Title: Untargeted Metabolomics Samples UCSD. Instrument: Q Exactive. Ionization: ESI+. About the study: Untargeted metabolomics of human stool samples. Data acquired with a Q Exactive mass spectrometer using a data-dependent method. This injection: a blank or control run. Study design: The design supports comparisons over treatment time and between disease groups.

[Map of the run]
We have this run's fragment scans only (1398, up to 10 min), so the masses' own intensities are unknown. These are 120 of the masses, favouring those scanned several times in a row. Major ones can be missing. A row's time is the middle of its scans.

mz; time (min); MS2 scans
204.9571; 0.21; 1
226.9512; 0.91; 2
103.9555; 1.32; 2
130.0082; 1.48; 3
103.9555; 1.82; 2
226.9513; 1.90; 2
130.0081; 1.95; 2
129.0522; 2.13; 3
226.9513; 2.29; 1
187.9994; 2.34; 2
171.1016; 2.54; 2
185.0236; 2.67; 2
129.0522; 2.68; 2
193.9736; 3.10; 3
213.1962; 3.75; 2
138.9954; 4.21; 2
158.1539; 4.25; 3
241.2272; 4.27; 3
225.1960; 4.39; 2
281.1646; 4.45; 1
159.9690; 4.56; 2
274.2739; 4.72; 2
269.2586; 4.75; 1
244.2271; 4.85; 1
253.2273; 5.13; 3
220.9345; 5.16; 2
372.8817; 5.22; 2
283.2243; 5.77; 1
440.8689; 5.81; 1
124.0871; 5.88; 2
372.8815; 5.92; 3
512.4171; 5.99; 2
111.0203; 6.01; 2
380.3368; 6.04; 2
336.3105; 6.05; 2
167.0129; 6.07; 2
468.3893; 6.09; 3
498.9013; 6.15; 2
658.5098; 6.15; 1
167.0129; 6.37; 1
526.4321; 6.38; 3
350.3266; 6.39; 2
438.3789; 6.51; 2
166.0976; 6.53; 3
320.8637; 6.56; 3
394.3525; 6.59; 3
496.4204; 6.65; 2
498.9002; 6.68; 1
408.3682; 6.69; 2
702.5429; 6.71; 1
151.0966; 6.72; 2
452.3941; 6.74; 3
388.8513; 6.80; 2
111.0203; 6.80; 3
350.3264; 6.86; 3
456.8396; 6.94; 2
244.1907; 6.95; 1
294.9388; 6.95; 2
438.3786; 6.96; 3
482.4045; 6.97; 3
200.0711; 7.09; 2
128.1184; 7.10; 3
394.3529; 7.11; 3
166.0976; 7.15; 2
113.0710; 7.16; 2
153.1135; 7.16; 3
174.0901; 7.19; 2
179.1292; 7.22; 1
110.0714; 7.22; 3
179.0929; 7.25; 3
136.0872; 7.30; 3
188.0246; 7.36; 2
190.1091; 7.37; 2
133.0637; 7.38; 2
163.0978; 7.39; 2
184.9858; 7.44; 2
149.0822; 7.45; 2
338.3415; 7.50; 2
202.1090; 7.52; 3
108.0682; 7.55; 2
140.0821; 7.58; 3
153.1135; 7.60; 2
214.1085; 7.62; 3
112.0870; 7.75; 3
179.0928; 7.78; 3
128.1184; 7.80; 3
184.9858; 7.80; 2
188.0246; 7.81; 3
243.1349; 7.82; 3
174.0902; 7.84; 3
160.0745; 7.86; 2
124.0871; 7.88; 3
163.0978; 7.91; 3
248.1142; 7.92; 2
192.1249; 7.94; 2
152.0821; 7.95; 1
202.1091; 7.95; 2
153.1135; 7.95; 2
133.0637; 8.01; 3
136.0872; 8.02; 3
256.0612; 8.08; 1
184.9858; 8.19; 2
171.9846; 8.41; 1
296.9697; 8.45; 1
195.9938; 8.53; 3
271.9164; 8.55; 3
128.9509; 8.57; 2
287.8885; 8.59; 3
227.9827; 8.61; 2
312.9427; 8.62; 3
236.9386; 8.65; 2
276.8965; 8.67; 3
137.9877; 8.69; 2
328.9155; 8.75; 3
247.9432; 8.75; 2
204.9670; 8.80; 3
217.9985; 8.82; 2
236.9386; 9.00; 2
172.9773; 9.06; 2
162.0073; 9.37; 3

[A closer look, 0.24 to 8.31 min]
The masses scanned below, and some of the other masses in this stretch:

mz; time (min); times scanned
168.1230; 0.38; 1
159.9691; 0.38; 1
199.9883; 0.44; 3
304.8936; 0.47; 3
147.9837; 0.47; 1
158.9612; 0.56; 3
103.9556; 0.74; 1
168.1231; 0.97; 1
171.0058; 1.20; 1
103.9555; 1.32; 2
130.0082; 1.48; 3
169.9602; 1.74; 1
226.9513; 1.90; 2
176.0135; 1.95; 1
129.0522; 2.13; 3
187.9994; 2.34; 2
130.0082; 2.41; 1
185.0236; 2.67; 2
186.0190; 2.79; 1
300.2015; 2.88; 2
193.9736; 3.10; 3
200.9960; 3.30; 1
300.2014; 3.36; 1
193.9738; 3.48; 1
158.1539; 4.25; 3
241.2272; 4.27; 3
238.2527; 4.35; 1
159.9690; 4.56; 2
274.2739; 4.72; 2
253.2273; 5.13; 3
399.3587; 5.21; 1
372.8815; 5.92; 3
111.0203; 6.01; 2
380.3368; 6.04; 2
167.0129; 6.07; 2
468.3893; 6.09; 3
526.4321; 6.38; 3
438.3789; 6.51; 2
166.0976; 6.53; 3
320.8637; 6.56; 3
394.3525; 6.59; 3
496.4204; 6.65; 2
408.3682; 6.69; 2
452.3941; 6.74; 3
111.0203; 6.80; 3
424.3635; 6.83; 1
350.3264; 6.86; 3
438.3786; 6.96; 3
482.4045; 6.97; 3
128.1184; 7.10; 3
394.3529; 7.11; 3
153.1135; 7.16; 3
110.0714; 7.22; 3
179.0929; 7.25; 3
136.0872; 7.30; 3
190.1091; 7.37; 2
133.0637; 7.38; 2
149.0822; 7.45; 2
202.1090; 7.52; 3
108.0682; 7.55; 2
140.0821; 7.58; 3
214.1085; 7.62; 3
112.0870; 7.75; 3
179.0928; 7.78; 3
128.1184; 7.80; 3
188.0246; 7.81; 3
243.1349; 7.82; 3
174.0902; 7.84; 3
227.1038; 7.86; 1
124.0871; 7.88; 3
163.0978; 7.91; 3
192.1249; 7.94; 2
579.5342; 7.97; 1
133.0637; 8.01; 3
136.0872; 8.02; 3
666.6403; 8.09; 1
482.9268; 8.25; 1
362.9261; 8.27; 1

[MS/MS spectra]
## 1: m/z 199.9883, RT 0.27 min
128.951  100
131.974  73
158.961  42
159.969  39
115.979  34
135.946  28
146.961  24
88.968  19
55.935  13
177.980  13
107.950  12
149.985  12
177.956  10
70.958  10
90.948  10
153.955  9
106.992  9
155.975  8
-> Reads as inorganic or metal-containing ion. (p = 0.80)

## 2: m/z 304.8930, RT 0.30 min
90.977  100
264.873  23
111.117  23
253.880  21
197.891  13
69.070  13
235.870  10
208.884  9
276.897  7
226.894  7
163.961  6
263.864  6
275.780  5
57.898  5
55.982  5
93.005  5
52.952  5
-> Reads as inorganic or metal-containing ion. (p = 0.80)

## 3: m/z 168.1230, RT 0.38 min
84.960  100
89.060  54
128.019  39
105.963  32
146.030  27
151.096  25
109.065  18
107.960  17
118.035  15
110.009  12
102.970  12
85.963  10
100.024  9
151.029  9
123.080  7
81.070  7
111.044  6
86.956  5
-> Precursor loses NH3 to 151.096. Assigned product ions: 151.096 C6H15O4+, 89.060 C4H9O2+. The ion is C6H18NO4+. Some main peaks are unassigned, so the spectrum may be mixed.

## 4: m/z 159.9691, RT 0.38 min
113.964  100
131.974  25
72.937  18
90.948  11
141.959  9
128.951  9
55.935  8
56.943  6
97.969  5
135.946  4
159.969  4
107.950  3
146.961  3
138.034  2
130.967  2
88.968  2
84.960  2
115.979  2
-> Reads as inorganic or metal-containing ion. (p = 0.80)

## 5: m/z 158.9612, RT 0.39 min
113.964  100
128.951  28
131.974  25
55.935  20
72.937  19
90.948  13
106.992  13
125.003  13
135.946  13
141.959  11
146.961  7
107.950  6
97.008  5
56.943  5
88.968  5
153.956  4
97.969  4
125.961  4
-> Reads as inorganic or metal-containing ion. (p = 0.80)

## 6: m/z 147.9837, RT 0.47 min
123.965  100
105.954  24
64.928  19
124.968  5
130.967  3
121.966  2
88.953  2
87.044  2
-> Reads as inorganic or metal-containing ion. (p = 0.80)

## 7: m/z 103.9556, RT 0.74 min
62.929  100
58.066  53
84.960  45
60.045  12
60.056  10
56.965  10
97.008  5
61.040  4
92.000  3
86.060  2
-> No formula scored well. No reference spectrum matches.

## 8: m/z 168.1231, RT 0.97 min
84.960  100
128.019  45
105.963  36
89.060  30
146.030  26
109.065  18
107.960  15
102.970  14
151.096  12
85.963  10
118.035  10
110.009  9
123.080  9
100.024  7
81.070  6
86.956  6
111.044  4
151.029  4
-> Precursor loses NH3 to 151.096. The ion is C6H18NO4+. Some main peaks are unassigned, so the spectrum may be mixed.

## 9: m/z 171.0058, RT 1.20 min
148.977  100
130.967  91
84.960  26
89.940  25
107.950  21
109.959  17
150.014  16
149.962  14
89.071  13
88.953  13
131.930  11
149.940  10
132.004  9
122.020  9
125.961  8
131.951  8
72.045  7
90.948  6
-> Reads as inorganic or metal-containing ion. (p = 0.80)

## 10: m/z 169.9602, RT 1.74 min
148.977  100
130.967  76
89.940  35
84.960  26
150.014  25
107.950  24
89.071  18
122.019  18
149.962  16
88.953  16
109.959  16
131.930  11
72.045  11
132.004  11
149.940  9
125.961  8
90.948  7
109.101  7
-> Reads as inorganic or metal-containing ion. (p = 0.80)

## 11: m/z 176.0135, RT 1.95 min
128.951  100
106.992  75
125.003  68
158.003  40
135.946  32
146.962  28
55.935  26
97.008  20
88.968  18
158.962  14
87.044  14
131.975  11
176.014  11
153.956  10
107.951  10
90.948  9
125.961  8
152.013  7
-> Precursor loses H2O to 158.003. No formula scored well. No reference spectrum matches.

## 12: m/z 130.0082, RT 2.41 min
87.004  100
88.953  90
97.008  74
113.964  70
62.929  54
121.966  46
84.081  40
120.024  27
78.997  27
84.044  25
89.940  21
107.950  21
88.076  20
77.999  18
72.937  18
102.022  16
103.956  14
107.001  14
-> No formula scored well. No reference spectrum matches.

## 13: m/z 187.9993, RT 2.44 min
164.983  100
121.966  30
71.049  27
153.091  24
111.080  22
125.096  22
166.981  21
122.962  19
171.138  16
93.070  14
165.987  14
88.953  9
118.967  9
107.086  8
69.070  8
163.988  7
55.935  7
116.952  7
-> Probably not a sample metabolite as such: iron adduct ion, FeC3H8N4O2+. (p = 0.87)

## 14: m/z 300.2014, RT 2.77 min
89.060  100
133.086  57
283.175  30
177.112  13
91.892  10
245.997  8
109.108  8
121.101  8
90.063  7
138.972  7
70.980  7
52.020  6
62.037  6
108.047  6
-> Precursor loses NH3 to 283.175. Peaks explained: 283.175 C12H27O7+, 133.086 C6H13O3+, 121.101 C9H13+, 89.060 C4H9O2+. [M+NH4]+ of C12H26O7; best candidate, uncertain: Hexaethylene glycol, OCCOCCOCCOCCOCCOCCO. (p = 0.65). Likely class: Organooxygen compounds.
Structure candidates for C12H26O7 [M+NH4]+, most likely first: Hexaethylene glycol, OCCOCCOCCOCCOCCOCCO, p=0.65; something else, p=0.35

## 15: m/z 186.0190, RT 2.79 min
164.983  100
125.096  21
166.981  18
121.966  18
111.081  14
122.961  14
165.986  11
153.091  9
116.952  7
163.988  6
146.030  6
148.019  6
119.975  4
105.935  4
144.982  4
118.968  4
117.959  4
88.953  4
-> Reads as inorganic or metal-containing ion. (p = 0.80)

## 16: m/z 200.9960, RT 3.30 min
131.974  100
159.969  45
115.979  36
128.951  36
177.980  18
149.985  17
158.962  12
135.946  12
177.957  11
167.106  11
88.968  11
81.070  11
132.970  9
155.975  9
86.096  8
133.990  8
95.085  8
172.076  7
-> Reads as inorganic or metal-containing ion. (p = 0.80)

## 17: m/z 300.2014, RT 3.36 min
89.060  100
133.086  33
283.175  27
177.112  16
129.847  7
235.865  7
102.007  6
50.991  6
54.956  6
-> Precursor loses NH3 to 283.175. Fragment formulas: 283.175 C12H27O7+, 133.086 C6H13O3+, 89.060 C4H9O2+. [M+NH4]+ of C12H26O7; best candidate, uncertain: Hexaethylene glycol, OCCOCCOCCOCCOCCOCCO. (p = 0.66). Likely class: Organooxygen compounds.
Structure candidates for C12H26O7 [M+NH4]+, most likely first: Hexaethylene glycol, OCCOCCOCCOCCOCCOCCO, p=0.66; something else, p=0.34

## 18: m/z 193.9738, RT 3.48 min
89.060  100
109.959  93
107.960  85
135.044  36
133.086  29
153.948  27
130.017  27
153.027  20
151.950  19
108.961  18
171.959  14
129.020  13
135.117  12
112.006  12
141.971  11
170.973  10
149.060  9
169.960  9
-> No formula scored well. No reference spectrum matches.

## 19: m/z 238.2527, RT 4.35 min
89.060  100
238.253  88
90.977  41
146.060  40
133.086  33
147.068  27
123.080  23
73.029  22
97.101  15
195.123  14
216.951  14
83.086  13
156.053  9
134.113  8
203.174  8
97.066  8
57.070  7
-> Best ion formula, uncertain: C16H32N+. Possibly formed in the source. Some main peaks are unassigned, so the spectrum may be mixed.

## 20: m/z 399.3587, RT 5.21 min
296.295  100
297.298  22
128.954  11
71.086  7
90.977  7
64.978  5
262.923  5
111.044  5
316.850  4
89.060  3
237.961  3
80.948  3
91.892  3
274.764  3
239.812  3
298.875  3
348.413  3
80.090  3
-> C23H47N2O3+; most likely C23H46N2O3 as [M+H]+. No structure assigned. This scan alone may not settle the call. (p = 0.88).
Structure candidates for C23H46N2O3 [M+H]+, most likely first: pendecamaine, CCCCCCCCCCCCCCCC(=O)NCCC[N+](C)(C)CC(=O)[O-], p=0.41; something else, p=0.59

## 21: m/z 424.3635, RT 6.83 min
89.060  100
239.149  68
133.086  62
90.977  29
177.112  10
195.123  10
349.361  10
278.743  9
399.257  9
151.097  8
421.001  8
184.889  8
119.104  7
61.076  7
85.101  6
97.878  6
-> Fragments: 239.149 C10H23O6+, 195.123 C8H19O5+, 151.097 C6H15O4+, 85.101 C6H13+. [M+NH4]+ of C22H46O6; probably Laureth-5, CCCCCCCCCCCCOCCOCCOCCOCCOCCO or a near isomer. (p = 0.75).
Structure candidates for C22H46O6 [M+NH4]+, most likely first: Laureth-5, CCCCCCCCCCCCOCCOCCOCCOCCOCCO, p=0.47; CCCCCCCCCCC(C)OCCOCCOCCOCCOCCO, p=0.17; CCCCCCCCCC(CC)OCCOCCOCCOCCOCCO, p=0.09; CCCCCCCC(CCCC)OCCOCCOCCOCCOCCO, p=0.04; something else, p=0.23

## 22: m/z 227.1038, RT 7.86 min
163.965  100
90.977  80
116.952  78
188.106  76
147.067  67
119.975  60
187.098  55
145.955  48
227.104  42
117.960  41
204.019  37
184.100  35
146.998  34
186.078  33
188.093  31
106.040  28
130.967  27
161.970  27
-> No formula scored well. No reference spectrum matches.

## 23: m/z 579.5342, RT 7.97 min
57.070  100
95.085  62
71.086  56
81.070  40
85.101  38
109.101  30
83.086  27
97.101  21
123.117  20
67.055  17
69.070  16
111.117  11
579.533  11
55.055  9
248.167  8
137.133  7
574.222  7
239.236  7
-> Assigned ions: 95.085 C7H11+, 71.086 C5H11+, 57.070 C4H9+. C37H71O4+; most likely C37H72O5 as [M+H-H2O]+. No structure assigned. (p = 0.86)

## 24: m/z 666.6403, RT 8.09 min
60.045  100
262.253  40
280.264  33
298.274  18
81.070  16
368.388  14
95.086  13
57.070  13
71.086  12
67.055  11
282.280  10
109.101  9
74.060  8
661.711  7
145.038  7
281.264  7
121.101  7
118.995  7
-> Assigned product ions: 298.274 C18H36NO2+, 280.264 C18H34NO+, 262.253 C18H32N+, 60.045 C2H6NO+. C42H84NO4+; most likely C42H83NO4 as [M+H]+. No structure assigned. (p = 0.90)

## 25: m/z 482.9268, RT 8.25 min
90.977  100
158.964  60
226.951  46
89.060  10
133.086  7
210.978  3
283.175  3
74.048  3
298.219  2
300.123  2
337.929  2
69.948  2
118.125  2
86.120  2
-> Reads as inorganic or metal-containing ion. (p = 0.80)

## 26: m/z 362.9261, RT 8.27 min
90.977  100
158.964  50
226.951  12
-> Reads as salt cluster ion. (p = 0.94)

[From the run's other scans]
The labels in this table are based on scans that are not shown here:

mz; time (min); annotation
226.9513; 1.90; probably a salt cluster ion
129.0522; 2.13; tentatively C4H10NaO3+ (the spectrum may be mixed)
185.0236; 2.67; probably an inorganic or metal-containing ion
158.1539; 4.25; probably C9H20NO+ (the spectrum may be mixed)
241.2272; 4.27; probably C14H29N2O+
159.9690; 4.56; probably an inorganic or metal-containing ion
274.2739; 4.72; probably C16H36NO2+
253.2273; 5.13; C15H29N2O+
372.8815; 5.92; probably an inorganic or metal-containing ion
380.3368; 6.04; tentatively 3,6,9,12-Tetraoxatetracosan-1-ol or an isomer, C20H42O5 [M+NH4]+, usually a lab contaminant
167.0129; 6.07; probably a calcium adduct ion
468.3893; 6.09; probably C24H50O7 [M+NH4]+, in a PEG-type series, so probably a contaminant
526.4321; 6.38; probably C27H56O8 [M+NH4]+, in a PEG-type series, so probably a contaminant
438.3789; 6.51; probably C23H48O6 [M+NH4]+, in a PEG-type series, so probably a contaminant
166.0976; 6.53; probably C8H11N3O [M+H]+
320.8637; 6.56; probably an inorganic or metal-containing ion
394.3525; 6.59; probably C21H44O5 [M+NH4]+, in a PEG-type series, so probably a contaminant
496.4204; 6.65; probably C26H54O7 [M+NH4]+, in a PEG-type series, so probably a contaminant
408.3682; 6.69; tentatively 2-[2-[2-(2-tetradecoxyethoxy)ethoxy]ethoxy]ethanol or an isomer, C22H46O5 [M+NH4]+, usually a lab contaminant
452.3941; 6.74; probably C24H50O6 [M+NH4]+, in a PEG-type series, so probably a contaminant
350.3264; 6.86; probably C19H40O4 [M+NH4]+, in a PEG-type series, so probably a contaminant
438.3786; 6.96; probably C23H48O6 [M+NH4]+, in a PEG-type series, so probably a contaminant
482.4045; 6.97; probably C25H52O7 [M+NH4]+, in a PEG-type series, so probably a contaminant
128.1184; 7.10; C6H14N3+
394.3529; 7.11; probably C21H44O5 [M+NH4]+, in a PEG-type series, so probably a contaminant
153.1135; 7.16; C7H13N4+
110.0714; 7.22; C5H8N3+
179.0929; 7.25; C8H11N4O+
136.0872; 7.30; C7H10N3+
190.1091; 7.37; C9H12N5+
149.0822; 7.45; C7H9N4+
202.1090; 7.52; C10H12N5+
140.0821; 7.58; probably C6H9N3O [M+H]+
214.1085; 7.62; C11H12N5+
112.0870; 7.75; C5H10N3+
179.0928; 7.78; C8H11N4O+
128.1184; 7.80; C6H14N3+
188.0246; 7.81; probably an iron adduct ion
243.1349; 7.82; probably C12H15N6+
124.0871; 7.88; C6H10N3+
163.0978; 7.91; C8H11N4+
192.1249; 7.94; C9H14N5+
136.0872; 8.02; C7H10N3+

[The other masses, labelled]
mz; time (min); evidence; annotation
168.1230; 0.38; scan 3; probably C6H18NO4+ (the spectrum may be mixed)
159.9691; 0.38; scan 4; probably an inorganic or metal-containing ion
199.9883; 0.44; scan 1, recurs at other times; probably an inorganic or metal-containing ion (perhaps background, or a peak's tail)
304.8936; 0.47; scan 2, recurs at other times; probably an inorganic or metal-containing ion (perhaps background, or a peak's tail)
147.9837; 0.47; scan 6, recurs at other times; probably an inorganic or metal-containing ion (perhaps background, or a peak's tail)
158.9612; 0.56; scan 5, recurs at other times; probably an inorganic or metal-containing ion (perhaps background, or a peak's tail)
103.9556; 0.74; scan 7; not assigned
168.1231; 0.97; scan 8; probably C6H18NO4+ (the spectrum may be mixed)
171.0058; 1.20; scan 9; probably an inorganic or metal-containing ion
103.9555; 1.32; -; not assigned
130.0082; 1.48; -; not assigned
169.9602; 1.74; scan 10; probably an inorganic or metal-containing ion
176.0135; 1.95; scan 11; not assigned
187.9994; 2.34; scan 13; probably an iron adduct ion
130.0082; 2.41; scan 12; not assigned
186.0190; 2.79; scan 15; probably an inorganic or metal-containing ion
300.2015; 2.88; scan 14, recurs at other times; tentatively Hexaethylene glycol, C12H26O7 [M+NH4]+, usually a lab contaminant (perhaps background, or a peak's tail)
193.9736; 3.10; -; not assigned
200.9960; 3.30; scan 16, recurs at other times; probably an inorganic or metal-containing ion (perhaps background, or a peak's tail)
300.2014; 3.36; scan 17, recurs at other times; tentatively Hexaethylene glycol, C12H26O7 [M+NH4]+, usually a lab contaminant (perhaps background, or a peak's tail)
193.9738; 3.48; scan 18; not assigned
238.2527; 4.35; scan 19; tentatively C16H32N+ (the spectrum may be mixed)
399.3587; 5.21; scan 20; probably C23H46N2O3 [M+H]+
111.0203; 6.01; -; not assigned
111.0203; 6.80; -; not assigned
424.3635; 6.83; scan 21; likely Laureth-5 or an isomer, C22H46O6 [M+NH4]+, usually a lab contaminant
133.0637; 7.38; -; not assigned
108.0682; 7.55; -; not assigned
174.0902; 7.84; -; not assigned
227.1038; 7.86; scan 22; not assigned
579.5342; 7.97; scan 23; probably C37H72O5 [M+H-H2O]+
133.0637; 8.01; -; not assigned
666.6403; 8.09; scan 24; probably C42H83NO4 [M+H]+
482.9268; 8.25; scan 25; probably an inorganic or metal-containing ion
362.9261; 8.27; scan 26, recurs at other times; probably a salt cluster ion (perhaps background, or a peak's tail)